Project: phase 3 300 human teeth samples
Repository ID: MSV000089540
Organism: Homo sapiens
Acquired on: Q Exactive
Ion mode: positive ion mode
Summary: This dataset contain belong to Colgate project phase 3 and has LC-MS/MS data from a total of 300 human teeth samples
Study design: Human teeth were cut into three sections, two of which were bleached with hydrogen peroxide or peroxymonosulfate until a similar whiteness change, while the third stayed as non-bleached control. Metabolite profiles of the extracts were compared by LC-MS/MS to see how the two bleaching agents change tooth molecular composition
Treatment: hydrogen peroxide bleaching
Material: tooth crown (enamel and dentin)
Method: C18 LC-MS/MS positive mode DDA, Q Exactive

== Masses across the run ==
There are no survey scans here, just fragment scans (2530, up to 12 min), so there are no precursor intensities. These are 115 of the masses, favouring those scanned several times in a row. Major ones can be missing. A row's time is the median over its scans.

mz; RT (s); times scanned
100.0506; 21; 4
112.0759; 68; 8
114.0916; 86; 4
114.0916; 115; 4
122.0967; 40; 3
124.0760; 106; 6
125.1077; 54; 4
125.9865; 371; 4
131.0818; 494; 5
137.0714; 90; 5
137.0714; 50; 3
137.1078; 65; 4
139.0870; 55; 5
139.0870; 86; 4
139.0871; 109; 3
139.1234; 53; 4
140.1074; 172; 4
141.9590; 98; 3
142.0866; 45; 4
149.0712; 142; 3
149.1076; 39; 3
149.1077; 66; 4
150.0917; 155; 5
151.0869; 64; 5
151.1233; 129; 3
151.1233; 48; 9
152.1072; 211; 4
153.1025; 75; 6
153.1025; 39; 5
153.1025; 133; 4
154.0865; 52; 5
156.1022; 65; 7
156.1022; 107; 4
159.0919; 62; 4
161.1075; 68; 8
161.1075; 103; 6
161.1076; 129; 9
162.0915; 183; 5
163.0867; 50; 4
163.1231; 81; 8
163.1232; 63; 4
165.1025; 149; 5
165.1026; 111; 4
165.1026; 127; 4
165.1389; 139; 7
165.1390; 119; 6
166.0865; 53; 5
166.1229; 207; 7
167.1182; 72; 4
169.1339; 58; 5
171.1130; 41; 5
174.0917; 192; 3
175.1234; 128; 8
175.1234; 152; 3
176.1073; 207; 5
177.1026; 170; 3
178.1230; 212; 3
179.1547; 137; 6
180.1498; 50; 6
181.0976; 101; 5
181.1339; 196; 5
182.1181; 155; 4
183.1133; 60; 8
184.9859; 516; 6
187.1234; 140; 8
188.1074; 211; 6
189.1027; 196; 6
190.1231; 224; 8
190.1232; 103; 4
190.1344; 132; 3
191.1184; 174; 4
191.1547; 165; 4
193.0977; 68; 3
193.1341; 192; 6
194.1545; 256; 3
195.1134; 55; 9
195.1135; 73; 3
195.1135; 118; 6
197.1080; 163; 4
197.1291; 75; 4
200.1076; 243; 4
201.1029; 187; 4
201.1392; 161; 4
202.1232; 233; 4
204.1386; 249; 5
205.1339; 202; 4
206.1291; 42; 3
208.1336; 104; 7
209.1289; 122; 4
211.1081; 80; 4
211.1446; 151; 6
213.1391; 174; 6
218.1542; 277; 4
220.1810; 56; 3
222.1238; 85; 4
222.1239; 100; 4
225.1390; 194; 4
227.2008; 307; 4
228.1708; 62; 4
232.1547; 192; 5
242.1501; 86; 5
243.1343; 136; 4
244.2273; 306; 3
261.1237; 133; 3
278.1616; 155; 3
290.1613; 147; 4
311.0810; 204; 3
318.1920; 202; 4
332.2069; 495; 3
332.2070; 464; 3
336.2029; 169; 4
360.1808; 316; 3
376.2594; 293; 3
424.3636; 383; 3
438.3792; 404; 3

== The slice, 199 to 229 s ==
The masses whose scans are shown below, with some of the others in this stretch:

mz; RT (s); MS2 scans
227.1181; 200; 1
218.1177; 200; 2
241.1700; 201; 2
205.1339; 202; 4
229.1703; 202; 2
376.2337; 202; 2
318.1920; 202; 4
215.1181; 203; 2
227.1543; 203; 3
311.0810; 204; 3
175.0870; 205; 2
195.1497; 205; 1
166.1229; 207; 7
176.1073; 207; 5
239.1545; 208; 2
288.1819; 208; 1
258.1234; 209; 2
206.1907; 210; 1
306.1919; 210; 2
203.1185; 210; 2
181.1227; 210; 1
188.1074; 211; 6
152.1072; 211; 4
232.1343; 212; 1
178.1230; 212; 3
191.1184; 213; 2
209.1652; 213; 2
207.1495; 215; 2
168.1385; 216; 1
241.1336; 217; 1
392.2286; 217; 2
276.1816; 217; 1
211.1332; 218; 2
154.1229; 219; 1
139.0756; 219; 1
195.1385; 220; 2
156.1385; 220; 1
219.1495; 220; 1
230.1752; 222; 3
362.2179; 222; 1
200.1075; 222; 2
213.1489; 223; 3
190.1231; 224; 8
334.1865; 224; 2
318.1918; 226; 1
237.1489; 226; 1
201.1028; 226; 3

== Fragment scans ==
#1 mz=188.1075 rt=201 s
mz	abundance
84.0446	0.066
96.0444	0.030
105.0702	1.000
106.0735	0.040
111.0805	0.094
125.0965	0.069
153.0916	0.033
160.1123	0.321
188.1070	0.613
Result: The ion is C12H14NO+. Confidence 0.97.
Peaks:
  84.0446 C4H6NO+
  105.0702 C8H9+ (C4H5NO lost)
  111.0805 C7H11O+ (C5H3N lost)
  160.1123 C11H14N+ (CO lost)
  188.1070 C12H14NO+ precursor

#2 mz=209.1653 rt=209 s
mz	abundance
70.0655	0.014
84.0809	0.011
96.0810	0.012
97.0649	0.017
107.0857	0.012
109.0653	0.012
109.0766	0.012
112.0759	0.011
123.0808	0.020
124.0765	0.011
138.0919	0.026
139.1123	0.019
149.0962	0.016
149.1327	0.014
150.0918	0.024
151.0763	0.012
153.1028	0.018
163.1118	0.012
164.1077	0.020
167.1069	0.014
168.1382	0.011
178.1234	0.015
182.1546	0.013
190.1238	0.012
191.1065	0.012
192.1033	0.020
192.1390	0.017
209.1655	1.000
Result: Best ion formula, uncertain: C12H21N2O+. Confidence 0.54.
Peaks:
  70.0655 C4H8N+
  84.0809 C5H10N+
  96.0810 C6H10N+
  97.0649 C6H9O+
  107.0857 C8H11+
  109.0653 C7H9O+
  109.0766 C6H9N2+
  112.0759 C6H10NO+ (C6H11N lost)
  123.0808 C8H11O+ (C4H10N2 lost)
  124.0765 C7H10NO+ (C5H11N lost)
  138.0919 C8H12NO+ (C4H9N lost)
  139.1123 C9H15O+ (C3H6N2 lost)
  149.0962 C10H13O+ (C2H8N2 lost)
  149.1327 C11H17+ (CH4N2O lost)
  150.0918 C9H12NO+ (C3H9N lost)
  153.1028 C8H13N2O+ (C4H8 lost)
  163.1118 C11H15O+ (CH6N2 lost)
  164.1077 C10H14NO+ (C2H7N lost)
  168.1382 C10H18NO+ (C2H3N lost)
  178.1234 C11H16NO+ (CH5N lost)
  182.1546 C11H20NO+ (HCN lost)
  192.1390 C12H18NO+ (NH3 lost)
  209.1655 C12H21N2O+ precursor

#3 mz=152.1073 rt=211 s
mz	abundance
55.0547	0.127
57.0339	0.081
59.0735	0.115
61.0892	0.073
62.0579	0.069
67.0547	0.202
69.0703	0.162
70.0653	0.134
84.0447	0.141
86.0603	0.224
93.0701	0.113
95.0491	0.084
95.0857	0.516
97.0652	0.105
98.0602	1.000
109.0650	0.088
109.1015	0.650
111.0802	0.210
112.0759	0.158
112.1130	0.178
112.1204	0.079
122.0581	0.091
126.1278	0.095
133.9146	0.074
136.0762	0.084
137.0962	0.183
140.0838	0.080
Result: The ion is C9H14NO+. Confidence 0.97.
Peaks:
  55.0547 C4H7+ (C5H7NO lost)
  57.0339 C3H5O+ (C6H9N lost)
  67.0547 C5H7+ (C4H7NO lost)
  69.0703 C5H9+ (C4H5NO lost)
  70.0653 C4H8N+ (C5H6O lost)
  84.0447 C4H6NO+ (C5H8 lost)
  86.0603 C4H8NO+ (C5H6 lost)
  93.0701 C7H9+ (C2H5NO lost)
  95.0491 C6H7O+ (C3H7N lost)
  95.0857 C7H11+ (C2H3NO lost)
  97.0652 C6H9O+ (C3H5N lost)
  98.0602 C5H8NO+ (C4H6 lost)
  109.0650 C7H9O+ (C2H5N lost)
  109.1015 C8H13+ (HNCO lost)
  111.0802 C7H11O+ (C2H3N lost)
  112.0759 C6H10NO+ (C3H4 lost)
  136.0762 C8H10NO+ (CH4 lost)

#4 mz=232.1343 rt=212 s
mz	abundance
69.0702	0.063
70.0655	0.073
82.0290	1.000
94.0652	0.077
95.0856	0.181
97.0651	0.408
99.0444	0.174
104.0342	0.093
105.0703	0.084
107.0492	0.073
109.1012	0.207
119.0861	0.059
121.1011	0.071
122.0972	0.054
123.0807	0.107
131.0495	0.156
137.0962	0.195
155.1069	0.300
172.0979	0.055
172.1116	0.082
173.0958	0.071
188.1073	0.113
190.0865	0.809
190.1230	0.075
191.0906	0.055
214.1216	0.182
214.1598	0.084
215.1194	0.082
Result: The ion is C14H18NO2+. Confidence 0.91.
Peaks:
  69.0702 C5H9+
  70.0655 C4H8N+
  82.0290 C4H4NO+
  94.0652 C6H8N+
  95.0856 C7H11+
  97.0651 C6H9O+
  99.0444 C5H7O2+
  105.0703 C8H9+
  107.0492 C7H7O+
  109.1012 C8H13+
  119.0861 C9H11+
  121.1011 C9H13+
  122.0972 C8H12N+
  123.0807 C8H11O+
  131.0495 C9H7O+
  137.0962 C9H13O+ (C5H5NO lost)
  155.1069 C9H15O2+ (C5H3N lost)
  172.1116 C12H14N+ (C2H4O2 lost)
  173.0958 C12H13O+ (C2H5NO lost)
  188.1073 C12H14NO+ (C2H4O lost)
  190.0865 C11H12NO2+ (C3H6 lost)
  190.1230 C12H16NO+ (C2H2O lost)

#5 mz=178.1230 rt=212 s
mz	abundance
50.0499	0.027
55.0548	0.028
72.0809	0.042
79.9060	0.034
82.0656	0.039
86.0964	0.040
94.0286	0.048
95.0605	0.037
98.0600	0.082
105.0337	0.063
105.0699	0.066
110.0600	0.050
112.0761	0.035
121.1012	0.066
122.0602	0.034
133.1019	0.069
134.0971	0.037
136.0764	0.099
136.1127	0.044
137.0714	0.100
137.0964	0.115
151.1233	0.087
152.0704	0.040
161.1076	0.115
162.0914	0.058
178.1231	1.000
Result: Best ion formula, uncertain: C11H16NO+. Confidence 0.78.
Peaks:
  55.0548 C4H7+
  72.0809 C4H10N+
  82.0656 C5H8N+ (C6H8O lost)
  86.0964 C5H12N+ (C6H4O lost)
  94.0286 C5H4NO+ (C6H12 lost)
  98.0600 C5H8NO+ (C6H8 lost)
  105.0337 C7H5O+ (C4H11N lost)
  105.0699 C8H9+ (C3H7NO lost)
  110.0600 C6H8NO+ (C5H8 lost)
  112.0761 C6H10NO+ (C5H6 lost)
  121.1012 C9H13+ (C2H3NO lost)
  122.0602 C7H8NO+ (C4H8 lost)
  133.1019 C10H13+ (CH3NO lost)
  134.0971 C9H12N+ (C2H4O lost)
  136.0764 C8H10NO+ (C3H6 lost)
  136.1127 C9H14N+ (C2H2O lost)
  137.0964 C9H13O+ (C2H3N lost)
  162.0914 C10H12NO+ (CH4 lost)
  178.1231 C11H16NO+ precursor

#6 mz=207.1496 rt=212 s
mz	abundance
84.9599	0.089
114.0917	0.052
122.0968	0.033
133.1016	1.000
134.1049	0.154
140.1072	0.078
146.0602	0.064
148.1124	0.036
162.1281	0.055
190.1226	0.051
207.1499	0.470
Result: Ion C12H19N2O+, likely [M+H]+ of C12H18N2O; structure open. Confidence 0.94.
Peaks:
  114.0917 C6H12NO+ (C6H7N lost)
  133.1016 C10H13+ (C2H6N2O lost)
  140.1072 C8H14NO+ (C4H5N lost)
  162.1281 C11H16N+ (CH3NO lost)
  190.1226 C12H16NO+ (NH3 lost)
  207.1499 C12H19N2O+ precursor

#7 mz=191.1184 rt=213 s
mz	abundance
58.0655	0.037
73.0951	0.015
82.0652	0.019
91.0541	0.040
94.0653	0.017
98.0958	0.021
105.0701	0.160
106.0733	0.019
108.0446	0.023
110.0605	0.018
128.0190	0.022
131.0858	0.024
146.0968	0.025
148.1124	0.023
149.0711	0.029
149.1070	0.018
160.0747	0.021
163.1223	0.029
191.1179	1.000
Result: The ion is C11H15N2O+. Confidence 0.94.
Peaks:
  58.0655 C3H8N+
  82.0652 C5H8N+
  91.0541 C7H7+
  94.0653 C6H8N+ (C5H7NO lost)
  98.0958 C6H12N+ (C5H3NO lost)
  105.0701 C8H9+ (C3H6N2O lost)
  108.0446 C6H6NO+ (C5H9N lost)
  110.0605 C6H8NO+ (C5H7N lost)
  131.0858 C10H11+ (CH4N2O lost)
  146.0968 C10H12N+ (CH3NO lost)
  148.1124 C10H14N+ (HNCO lost)
  149.0711 C8H9N2O+ (C3H6 lost)
  149.1070 C9H13N2+ (C2H2O lost)
  191.1179 C11H15N2O+ precursor

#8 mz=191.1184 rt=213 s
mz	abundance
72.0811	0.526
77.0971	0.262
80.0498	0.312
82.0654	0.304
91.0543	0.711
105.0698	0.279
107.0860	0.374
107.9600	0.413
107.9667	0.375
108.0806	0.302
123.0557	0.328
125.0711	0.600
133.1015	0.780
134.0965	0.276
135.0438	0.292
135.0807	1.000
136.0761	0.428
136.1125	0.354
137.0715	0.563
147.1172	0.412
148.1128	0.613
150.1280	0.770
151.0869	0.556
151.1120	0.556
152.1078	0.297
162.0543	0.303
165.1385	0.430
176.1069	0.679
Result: Best ion formula, uncertain: C11H15N2O+. Confidence 0.63.
Peaks:
  72.0811 C4H10N+
  80.0498 C5H6N+
  82.0654 C5H8N+
  91.0543 C7H7+
  105.0698 C8H9+ (C3H6N2O lost)
  107.0860 C8H11+ (C3H4N2O lost)
  108.0806 C7H10N+ (C4H5NO lost)
  123.0557 C6H7N2O+ (C5H8 lost)
  125.0711 C6H9N2O+ (C5H6 lost)
  133.1015 C10H13+ (CH2N2O lost)
  134.0965 C9H12N+ (C2H3NO lost)
  135.0807 C9H11O+ (C2H4N2 lost)
  136.0761 C8H10NO+ (C3H5N lost)
  136.1125 C9H14N+ (C2HNO lost)
  137.0715 C7H9N2O+ (C4H6 lost)
  148.1128 C10H14N+ (HNCO lost)
  151.0869 C8H11N2O+ (C3H4 lost)
  151.1120 C10H15O+ (CN2 lost)
  152.1078 C9H14NO+ (C2HN lost)

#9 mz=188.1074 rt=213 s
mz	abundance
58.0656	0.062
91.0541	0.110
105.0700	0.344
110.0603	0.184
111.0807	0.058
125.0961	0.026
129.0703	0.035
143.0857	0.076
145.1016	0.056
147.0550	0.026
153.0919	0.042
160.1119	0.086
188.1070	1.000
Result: The ion is C12H14NO+. Confidence 0.98.
Peaks:
  58.0656 C3H8N+
  91.0541 C7H7+ (C5H7NO lost)
  105.0700 C8H9+ (C4H5NO lost)
  110.0603 C6H8NO+ (C6H6 lost)
  111.0807 C7H11O+ (C5H3N lost)
  129.0703 C10H9+ (C2H5NO lost)
  143.0857 C11H11+ (CH3NO lost)
  145.1016 C11H13+ (HNCO lost)
  160.1119 C11H14N+ (CO lost)
  188.1070 C12H14NO+ precursor

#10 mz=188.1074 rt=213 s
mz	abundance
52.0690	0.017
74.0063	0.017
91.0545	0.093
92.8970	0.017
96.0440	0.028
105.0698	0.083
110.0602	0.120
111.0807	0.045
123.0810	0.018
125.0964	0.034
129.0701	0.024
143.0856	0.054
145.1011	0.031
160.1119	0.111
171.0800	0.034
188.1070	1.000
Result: The ion is C12H14NO+. Confidence 1.00.
Peaks:
  91.0545 C7H7+ (C5H7NO lost)
  96.0440 C5H6NO+ (C7H8 lost)
  105.0698 C8H9+ (C4H5NO lost)
  110.0602 C6H8NO+ (C6H6 lost)
  111.0807 C7H11O+ (C5H3N lost)
  123.0810 C8H11O+ (C4H3N lost)
  129.0701 C10H9+ (C2H5NO lost)
  143.0856 C11H11+ (CH3NO lost)
  145.1011 C11H13+ (HNCO lost)
  160.1119 C11H14N+ (CO lost)
  171.0800 C12H11O+ (NH3 lost)
  188.1070 C12H14NO+ precursor

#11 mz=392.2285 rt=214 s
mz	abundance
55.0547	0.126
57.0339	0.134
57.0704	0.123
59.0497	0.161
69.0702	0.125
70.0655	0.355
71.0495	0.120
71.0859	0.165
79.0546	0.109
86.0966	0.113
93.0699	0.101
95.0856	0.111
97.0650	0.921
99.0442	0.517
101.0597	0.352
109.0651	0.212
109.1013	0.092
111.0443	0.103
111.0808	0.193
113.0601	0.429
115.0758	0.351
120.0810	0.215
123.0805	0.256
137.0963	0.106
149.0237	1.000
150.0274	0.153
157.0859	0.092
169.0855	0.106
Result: The ion is C18H34NO8+. Confidence 0.99.
Peaks:
  55.0547 C4H7+
  57.0339 C3H5O+
  57.0704 C4H9+
  59.0497 C3H7O+
  69.0702 C5H9+
  71.0495 C4H7O+
  71.0859 C5H11+
  79.0546 C6H7+
  93.0699 C7H9+
  95.0856 C7H11+
  97.0650 C6H9O+
  99.0442 C5H7O2+
  101.0597 C5H9O2+
  109.0651 C7H9O+
  109.1013 C8H13+
  111.0443 C6H7O2+
  111.0808 C7H11O+
  113.0601 C6H9O2+
  115.0758 C6H11O2+
  123.0805 C8H11O+
  137.0963 C9H13O+
  149.0237 C8H5O3+
  157.0859 C8H13O3+
  169.0855 C9H13O3+

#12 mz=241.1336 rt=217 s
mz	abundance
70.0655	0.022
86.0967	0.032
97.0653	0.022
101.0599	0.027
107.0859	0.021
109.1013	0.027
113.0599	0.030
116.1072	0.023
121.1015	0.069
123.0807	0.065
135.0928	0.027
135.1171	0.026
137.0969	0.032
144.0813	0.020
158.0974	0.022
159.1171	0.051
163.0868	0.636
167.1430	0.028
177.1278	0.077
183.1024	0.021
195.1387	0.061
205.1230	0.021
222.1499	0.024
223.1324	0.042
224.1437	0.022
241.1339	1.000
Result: Ion C15H17N2O+, likely [M+H]+ of C15H16N2O; structure open. Confidence 0.90.
Peaks:
  86.0967 C5H12N+
  109.1013 C8H13+
  121.1015 C9H13+
  123.0807 C8H11O+
  135.0928 C8H11N2+
  137.0969 C9H13O+
  159.1171 C12H15+ (C3H2N2O lost)
  163.0868 C9H11N2O+ (C6H6 lost)
  241.1339 C15H17N2O+ precursor

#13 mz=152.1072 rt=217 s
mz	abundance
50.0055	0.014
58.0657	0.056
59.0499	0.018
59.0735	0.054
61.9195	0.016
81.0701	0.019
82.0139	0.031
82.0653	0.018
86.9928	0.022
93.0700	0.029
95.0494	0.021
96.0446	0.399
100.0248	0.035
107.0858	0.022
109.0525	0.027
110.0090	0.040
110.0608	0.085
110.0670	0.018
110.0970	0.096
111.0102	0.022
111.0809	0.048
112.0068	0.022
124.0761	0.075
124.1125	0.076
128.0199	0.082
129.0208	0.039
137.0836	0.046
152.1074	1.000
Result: The ion is C9H14NO+. Confidence 0.99.
Peaks:
  58.0657 C3H8N+ (C6H6O lost)
  59.0499 C3H7O+ (C6H7N lost)
  81.0701 C6H9+ (C3H5NO lost)
  82.0653 C5H8N+ (C4H6O lost)
  93.0700 C7H9+ (C2H5NO lost)
  95.0494 C6H7O+ (C3H7N lost)
  96.0446 C5H6NO+ (C4H8 lost)
  107.0858 C8H11+ (CH3NO lost)
  110.0608 C6H8NO+ (C3H6 lost)
  110.0970 C7H12N+ (C2H2O lost)
  111.0809 C7H11O+ (C2H3N lost)
  124.0761 C7H10NO+ (C2H4 lost)
  124.1125 C8H14N+ (CO lost)
  137.0836 C8H11NO+•
  152.1074 C9H14NO+ precursor

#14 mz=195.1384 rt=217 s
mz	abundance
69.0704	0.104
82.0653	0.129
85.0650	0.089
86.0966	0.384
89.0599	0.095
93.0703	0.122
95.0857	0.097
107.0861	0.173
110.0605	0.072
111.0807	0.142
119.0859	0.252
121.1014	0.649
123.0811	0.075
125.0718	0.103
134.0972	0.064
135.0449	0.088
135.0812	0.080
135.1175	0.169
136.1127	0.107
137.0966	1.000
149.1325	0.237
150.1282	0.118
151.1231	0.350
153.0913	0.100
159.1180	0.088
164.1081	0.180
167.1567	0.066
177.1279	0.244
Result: Neutral losses: H2O to 177.1279, C3H6 to 153.0913, CH2O2 to 149.1325, C2H4O2 to 135.1175. Fragments with one fitting formula: 151.1231 C9H15N2+, 150.1282 C10H16N+, 149.1325 C11H17+, 137.0966 C9H13O+, 136.1127 C9H14N+, 135.1175 C10H15+, 135.0812 C9H11O+, 134.0972 C9H12N+, 125.0718 C6H9N2O+, 123.0811 C8H11O+, 121.1014 C9H13+, 119.0859 C9H11+, 111.0807 C7H11O+, 107.0861 C8H11+, 95.0857 C7H11+, 93.0703 C7H9+, 89.0599 C4H9O2+, 86.0966 C5H12N+, 85.0650 C5H9O+, 69.0704 C5H9+. Commonly read as 86.0966 (leucine or isoleucine immonium), though other structures fit. Formula: undetermined. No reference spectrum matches.

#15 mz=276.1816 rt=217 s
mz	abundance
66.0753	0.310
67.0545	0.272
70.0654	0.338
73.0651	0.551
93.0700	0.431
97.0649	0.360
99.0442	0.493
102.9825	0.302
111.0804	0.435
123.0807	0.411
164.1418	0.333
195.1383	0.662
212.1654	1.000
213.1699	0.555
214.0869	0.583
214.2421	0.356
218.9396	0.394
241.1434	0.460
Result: The ion is C13H26NO5+. A better scan would help confirm this. Confidence 0.91.
Peaks:
  67.0545 C5H7+
  73.0651 C4H9O+
  93.0700 C7H9+
  97.0649 C6H9O+
  99.0442 C5H7O2+
  111.0804 C7H11O+
  123.0807 C8H11O+
  195.1383 C12H19O2+
  212.1654 C12H22NO2+ (CH2O2 + H2O lost)
  241.1434 C13H21O4+ (H2O + NH3 lost)

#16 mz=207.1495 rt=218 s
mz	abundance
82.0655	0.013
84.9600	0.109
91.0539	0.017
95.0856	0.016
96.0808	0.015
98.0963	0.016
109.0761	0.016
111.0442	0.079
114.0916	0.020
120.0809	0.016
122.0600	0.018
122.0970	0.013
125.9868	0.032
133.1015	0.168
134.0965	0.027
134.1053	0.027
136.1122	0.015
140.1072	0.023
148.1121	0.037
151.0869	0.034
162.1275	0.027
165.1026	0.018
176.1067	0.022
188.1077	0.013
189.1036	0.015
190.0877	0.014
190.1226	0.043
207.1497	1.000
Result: The ion is C12H19N2O+. Confidence 0.97.
Peaks:
  82.0655 C5H8N+
  91.0539 C7H7+
  95.0856 C7H11+
  96.0808 C6H10N+
  98.0963 C6H12N+
  109.0761 C6H9N2+ (C6H10O lost)
  114.0916 C6H12NO+ (C6H7N lost)
  120.0809 C8H10N+ (C4H9NO lost)
  122.0600 C7H8NO+ (C5H11N lost)
  122.0970 C8H12N+ (C4H7NO lost)
  133.1015 C10H13+ (C2H6N2O lost)
  134.0965 C9H12N+ (C3H7NO lost)
  136.1122 C9H14N+ (C3H5NO lost)
  140.1072 C8H14NO+ (C4H5N lost)
  148.1121 C10H14N+ (C2H5NO lost)
  151.0869 C8H11N2O+ (C4H8 lost)
  162.1275 C11H16N+ (CH3NO lost)
  165.1026 C9H13N2O+ (C3H6 lost)
  176.1067 C11H14NO+ (CH5N lost)
  190.1226 C12H16NO+ (NH3 lost)
  207.1497 C12H19N2O+ precursor

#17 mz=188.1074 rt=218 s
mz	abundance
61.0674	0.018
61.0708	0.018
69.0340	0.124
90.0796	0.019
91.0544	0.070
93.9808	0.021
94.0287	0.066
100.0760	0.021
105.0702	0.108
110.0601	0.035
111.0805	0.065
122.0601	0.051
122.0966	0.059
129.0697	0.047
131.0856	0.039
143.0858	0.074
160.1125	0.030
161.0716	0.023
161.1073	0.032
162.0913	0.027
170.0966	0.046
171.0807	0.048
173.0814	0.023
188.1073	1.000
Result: The ion is C12H14NO+. Confidence 0.98.
Peaks:
  69.0340 C4H5O+
  91.0544 C7H7+ (C5H7NO lost)
  94.0287 C5H4NO+ (C7H10 lost)
  100.0760 C5H10NO+ (C7H4 lost)
  105.0702 C8H9+ (C4H5NO lost)
  110.0601 C6H8NO+ (C6H6 lost)
  111.0805 C7H11O+ (C5H3N lost)
  122.0601 C7H8NO+ (C5H6 lost)
  122.0966 C8H12N+ (C4H2O lost)
  129.0697 C10H9+ (C2H5NO lost)
  131.0856 C10H11+ (C2H3NO lost)
  143.0858 C11H11+ (CH3NO lost)
  160.1125 C11H14N+ (CO lost)
  162.0913 C10H12NO+ (C2H2 lost)
  170.0966 C12H12N+ (H2O lost)
  171.0807 C12H11O+ (NH3 lost)
  188.1073 C12H14NO+ precursor

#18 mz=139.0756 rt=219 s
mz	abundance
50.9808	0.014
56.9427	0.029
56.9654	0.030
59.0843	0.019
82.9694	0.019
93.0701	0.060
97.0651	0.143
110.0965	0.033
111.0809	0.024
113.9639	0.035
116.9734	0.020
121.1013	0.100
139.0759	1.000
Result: The ion is C8H11O2+. A better scan would help confirm this.

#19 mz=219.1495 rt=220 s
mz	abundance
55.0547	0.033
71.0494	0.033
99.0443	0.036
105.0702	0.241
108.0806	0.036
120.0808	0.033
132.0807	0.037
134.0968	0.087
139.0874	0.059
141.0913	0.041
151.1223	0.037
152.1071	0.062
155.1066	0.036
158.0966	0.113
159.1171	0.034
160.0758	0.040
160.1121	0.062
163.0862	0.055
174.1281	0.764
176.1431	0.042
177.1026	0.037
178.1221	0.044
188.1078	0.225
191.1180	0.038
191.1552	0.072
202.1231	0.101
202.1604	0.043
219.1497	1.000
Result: Ion C13H19N2O+, likely [M+H]+ of C13H18N2O; structure open. Confidence 0.84.
Peaks:
  55.0547 C4H7+
  71.0494 C4H7O+
  105.0702 C8H9+
  108.0806 C7H10N+
  120.0808 C8H10N+ (C5H9NO lost)
  132.0807 C9H10N+ (C4H9NO lost)
  134.0968 C9H12N+ (C4H7NO lost)
  139.0874 C7H11N2O+ (C6H8 lost)
  152.1071 C9H14NO+ (C4H5N lost)
  158.0966 C11H12N+ (C2H7NO lost)
  159.1171 C12H15+ (CH4N2O lost)
  160.0758 C10H10NO+ (C3H9N lost)
  160.1121 C11H14N+ (C2H5NO lost)
  163.0862 C9H11N2O+ (C4H8 lost)
  174.1281 C12H16N+ (CH3NO lost)
  176.1431 C12H18N+ (HNCO lost)
  177.1026 C10H13N2O+ (C3H6 lost)
  178.1221 C11H16NO+ (C2H3N lost)
  188.1078 C12H14NO+ (CH5N lost)
  191.1180 C11H15N2O+ (C2H4 lost)
  191.1552 C12H19N2+ (CO lost)
  202.1231 C13H16NO+ (NH3 lost)
  219.1497 C13H19N2O+ precursor

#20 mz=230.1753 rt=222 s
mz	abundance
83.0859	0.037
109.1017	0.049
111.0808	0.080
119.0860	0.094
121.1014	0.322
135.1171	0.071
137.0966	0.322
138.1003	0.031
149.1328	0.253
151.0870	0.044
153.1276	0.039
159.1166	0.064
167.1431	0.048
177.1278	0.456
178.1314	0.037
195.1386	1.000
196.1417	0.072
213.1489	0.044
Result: Ion C12H24NO3+, likely [M+NH4]+ of C12H20O3; structure open. Confidence 0.96. Likely class: Lactones.
Peaks:
  109.1017 C8H13+
  111.0808 C7H11O+
  119.0860 C9H11+
  121.1014 C9H13+
  135.1171 C10H15+
  137.0966 C9H13O+
  149.1328 C11H17+
  159.1166 C12H15+
  167.1431 C11H19O+ (CH5NO2 lost)
  177.1278 C12H17O+ (2 H2O + NH3 lost)
  195.1386 C12H19O2+ (H2O + NH3 lost)
  213.1489 C12H21O3+ (NH3 lost)

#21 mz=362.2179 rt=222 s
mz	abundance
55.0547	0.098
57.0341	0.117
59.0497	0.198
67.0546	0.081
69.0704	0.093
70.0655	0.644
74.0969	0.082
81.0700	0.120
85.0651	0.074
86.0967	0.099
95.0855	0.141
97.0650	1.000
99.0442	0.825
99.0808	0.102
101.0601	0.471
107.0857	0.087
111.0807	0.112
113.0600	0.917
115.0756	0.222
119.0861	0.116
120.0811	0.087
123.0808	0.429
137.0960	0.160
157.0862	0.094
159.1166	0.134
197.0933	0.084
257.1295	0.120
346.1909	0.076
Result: The ion is C17H32NO7+. Confidence 0.98.
Peaks:
  55.0547 C4H7+
  57.0341 C3H5O+
  59.0497 C3H7O+
  67.0546 C5H7+
  69.0704 C5H9+
  81.0700 C6H9+
  85.0651 C5H9O+
  95.0855 C7H11+
  97.0650 C6H9O+
  99.0442 C5H7O2+
  99.0808 C6H11O+
  101.0601 C5H9O2+
  107.0857 C8H11+
  111.0807 C7H11O+
  113.0600 C6H9O2+
  115.0756 C6H11O2+
  119.0861 C9H11+
  123.0808 C8H11O+
  137.0960 C9H13O+
  157.0862 C8H13O3+
  159.1166 C12H15+

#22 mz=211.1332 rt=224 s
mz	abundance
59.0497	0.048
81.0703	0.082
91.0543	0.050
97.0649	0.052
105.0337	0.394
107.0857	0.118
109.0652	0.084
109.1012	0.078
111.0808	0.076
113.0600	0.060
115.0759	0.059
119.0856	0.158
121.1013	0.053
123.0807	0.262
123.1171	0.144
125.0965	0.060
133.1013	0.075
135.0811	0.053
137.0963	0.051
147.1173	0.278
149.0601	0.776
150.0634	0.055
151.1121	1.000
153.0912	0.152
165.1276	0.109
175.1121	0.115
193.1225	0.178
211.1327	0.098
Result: The ion is C12H19O3+. Confidence 1.00.
Peaks:
  59.0497 C3H7O+
  81.0703 C6H9+
  91.0543 C7H7+
  97.0649 C6H9O+
  105.0337 C7H5O+
  107.0857 C8H11+
  109.0652 C7H9O+
  109.1012 C8H13+
  111.0808 C7H11O+
  113.0600 C6H9O2+ (C6H10O lost)
  115.0759 C6H11O2+ (C6H8O lost)
  119.0856 C9H11+ (C3H8O3 lost)
  121.1013 C9H13+ (C3H6O3 lost)
  123.0807 C8H11O+ (C4H8O2 lost)
  123.1171 C9H15+ (C3H4O3 lost)
  125.0965 C8H13O+ (C4H6O2 lost)
  133.1013 C10H13+ (C2H6O3 lost)
  135.0811 C9H11O+ (C3H8O2 lost)
  137.0963 C9H13O+ (C3H6O2 lost)
  147.1173 C11H15+ (CH2O2 + H2O lost)
  149.0601 C9H9O2+
  151.1121 C10H15O+ (C2H4O2 lost)
  153.0912 C9H13O2+ (C3H6O lost)
  165.1276 C11H17O+ (CH2O2 lost)
  175.1121 C12H15O+ (2 H2O lost)
  193.1225 C12H17O2+ (H2O lost)
  211.1327 C12H19O3+ precursor

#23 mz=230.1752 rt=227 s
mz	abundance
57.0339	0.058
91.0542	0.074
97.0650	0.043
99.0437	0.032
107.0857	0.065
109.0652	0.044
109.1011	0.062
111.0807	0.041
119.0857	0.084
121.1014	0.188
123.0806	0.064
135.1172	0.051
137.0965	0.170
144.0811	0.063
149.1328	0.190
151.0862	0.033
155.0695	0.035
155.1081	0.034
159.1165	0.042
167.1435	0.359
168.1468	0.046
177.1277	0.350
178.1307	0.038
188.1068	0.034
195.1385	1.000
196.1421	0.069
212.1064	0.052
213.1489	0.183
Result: Ion C12H24NO3+, likely [M+NH4]+ of C12H20O3; structure open. Confidence 0.93. Likely class: Lactones.
Peaks:
  57.0339 C3H5O+
  91.0542 C7H7+
  97.0650 C6H9O+
  107.0857 C8H11+
  109.0652 C7H9O+
  109.1011 C8H13+
  111.0807 C7H11O+
  119.0857 C9H11+
  121.1014 C9H13+
  123.0806 C8H11O+
  135.1172 C10H15+
  137.0965 C9H13O+
  149.1328 C11H17+
  159.1165 C12H15+
  167.1435 C11H19O+ (CH5NO2 lost)
  177.1277 C12H17O+ (2 H2O + NH3 lost)
  195.1385 C12H19O2+ (H2O + NH3 lost)
  213.1489 C12H21O3+ (NH3 lost)

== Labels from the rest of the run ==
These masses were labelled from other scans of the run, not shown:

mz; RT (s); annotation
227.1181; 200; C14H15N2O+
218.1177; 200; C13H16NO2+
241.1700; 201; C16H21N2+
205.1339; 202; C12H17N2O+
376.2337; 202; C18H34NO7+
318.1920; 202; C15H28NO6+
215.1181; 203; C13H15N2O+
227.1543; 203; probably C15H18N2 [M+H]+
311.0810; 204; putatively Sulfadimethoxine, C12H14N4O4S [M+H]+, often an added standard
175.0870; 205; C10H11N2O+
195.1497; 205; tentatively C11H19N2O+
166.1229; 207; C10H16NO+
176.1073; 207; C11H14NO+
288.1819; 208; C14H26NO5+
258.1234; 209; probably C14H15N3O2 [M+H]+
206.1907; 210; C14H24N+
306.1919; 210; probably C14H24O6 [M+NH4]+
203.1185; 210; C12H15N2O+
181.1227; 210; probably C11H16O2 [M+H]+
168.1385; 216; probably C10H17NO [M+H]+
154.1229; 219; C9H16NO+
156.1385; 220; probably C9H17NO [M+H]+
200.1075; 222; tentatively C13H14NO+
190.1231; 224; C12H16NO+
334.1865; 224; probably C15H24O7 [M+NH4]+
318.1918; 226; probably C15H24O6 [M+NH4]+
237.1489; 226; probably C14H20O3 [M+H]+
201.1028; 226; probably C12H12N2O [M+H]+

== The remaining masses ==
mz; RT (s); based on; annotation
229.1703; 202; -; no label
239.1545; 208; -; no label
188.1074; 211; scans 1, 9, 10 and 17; C12H14NO+
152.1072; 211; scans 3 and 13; C9H14NO+
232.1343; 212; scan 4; C14H18NO2+
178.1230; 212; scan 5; tentatively C11H16NO+
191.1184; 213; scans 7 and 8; C11H15N2O+
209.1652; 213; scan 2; tentatively C12H21N2O+
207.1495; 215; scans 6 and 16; probably C12H18N2O [M+H]+
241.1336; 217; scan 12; probably C15H16N2O [M+H]+
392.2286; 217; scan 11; C18H34NO8+
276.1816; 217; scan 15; probably C13H26NO5+
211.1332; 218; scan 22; C12H19O3+
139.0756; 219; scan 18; probably C8H11O2+
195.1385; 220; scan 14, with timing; probably [M+H-H2O]+ of the molecule that gives 230.1752 (C12H20O3)
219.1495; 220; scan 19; probably C13H18N2O [M+H]+
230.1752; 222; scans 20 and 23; probably C12H20O3 [M+NH4]+
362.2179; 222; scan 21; C17H32NO7+
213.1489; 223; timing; probably [M+H]+ of the molecule that gives 230.1752 (C12H20O3)

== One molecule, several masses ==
- At 222 s, 3 masses probably come from one molecule, C12H20O3: 230.1752 [M+NH4]+, 213.1489 [M+H]+ and 195.1385 [M+H-H2O]+.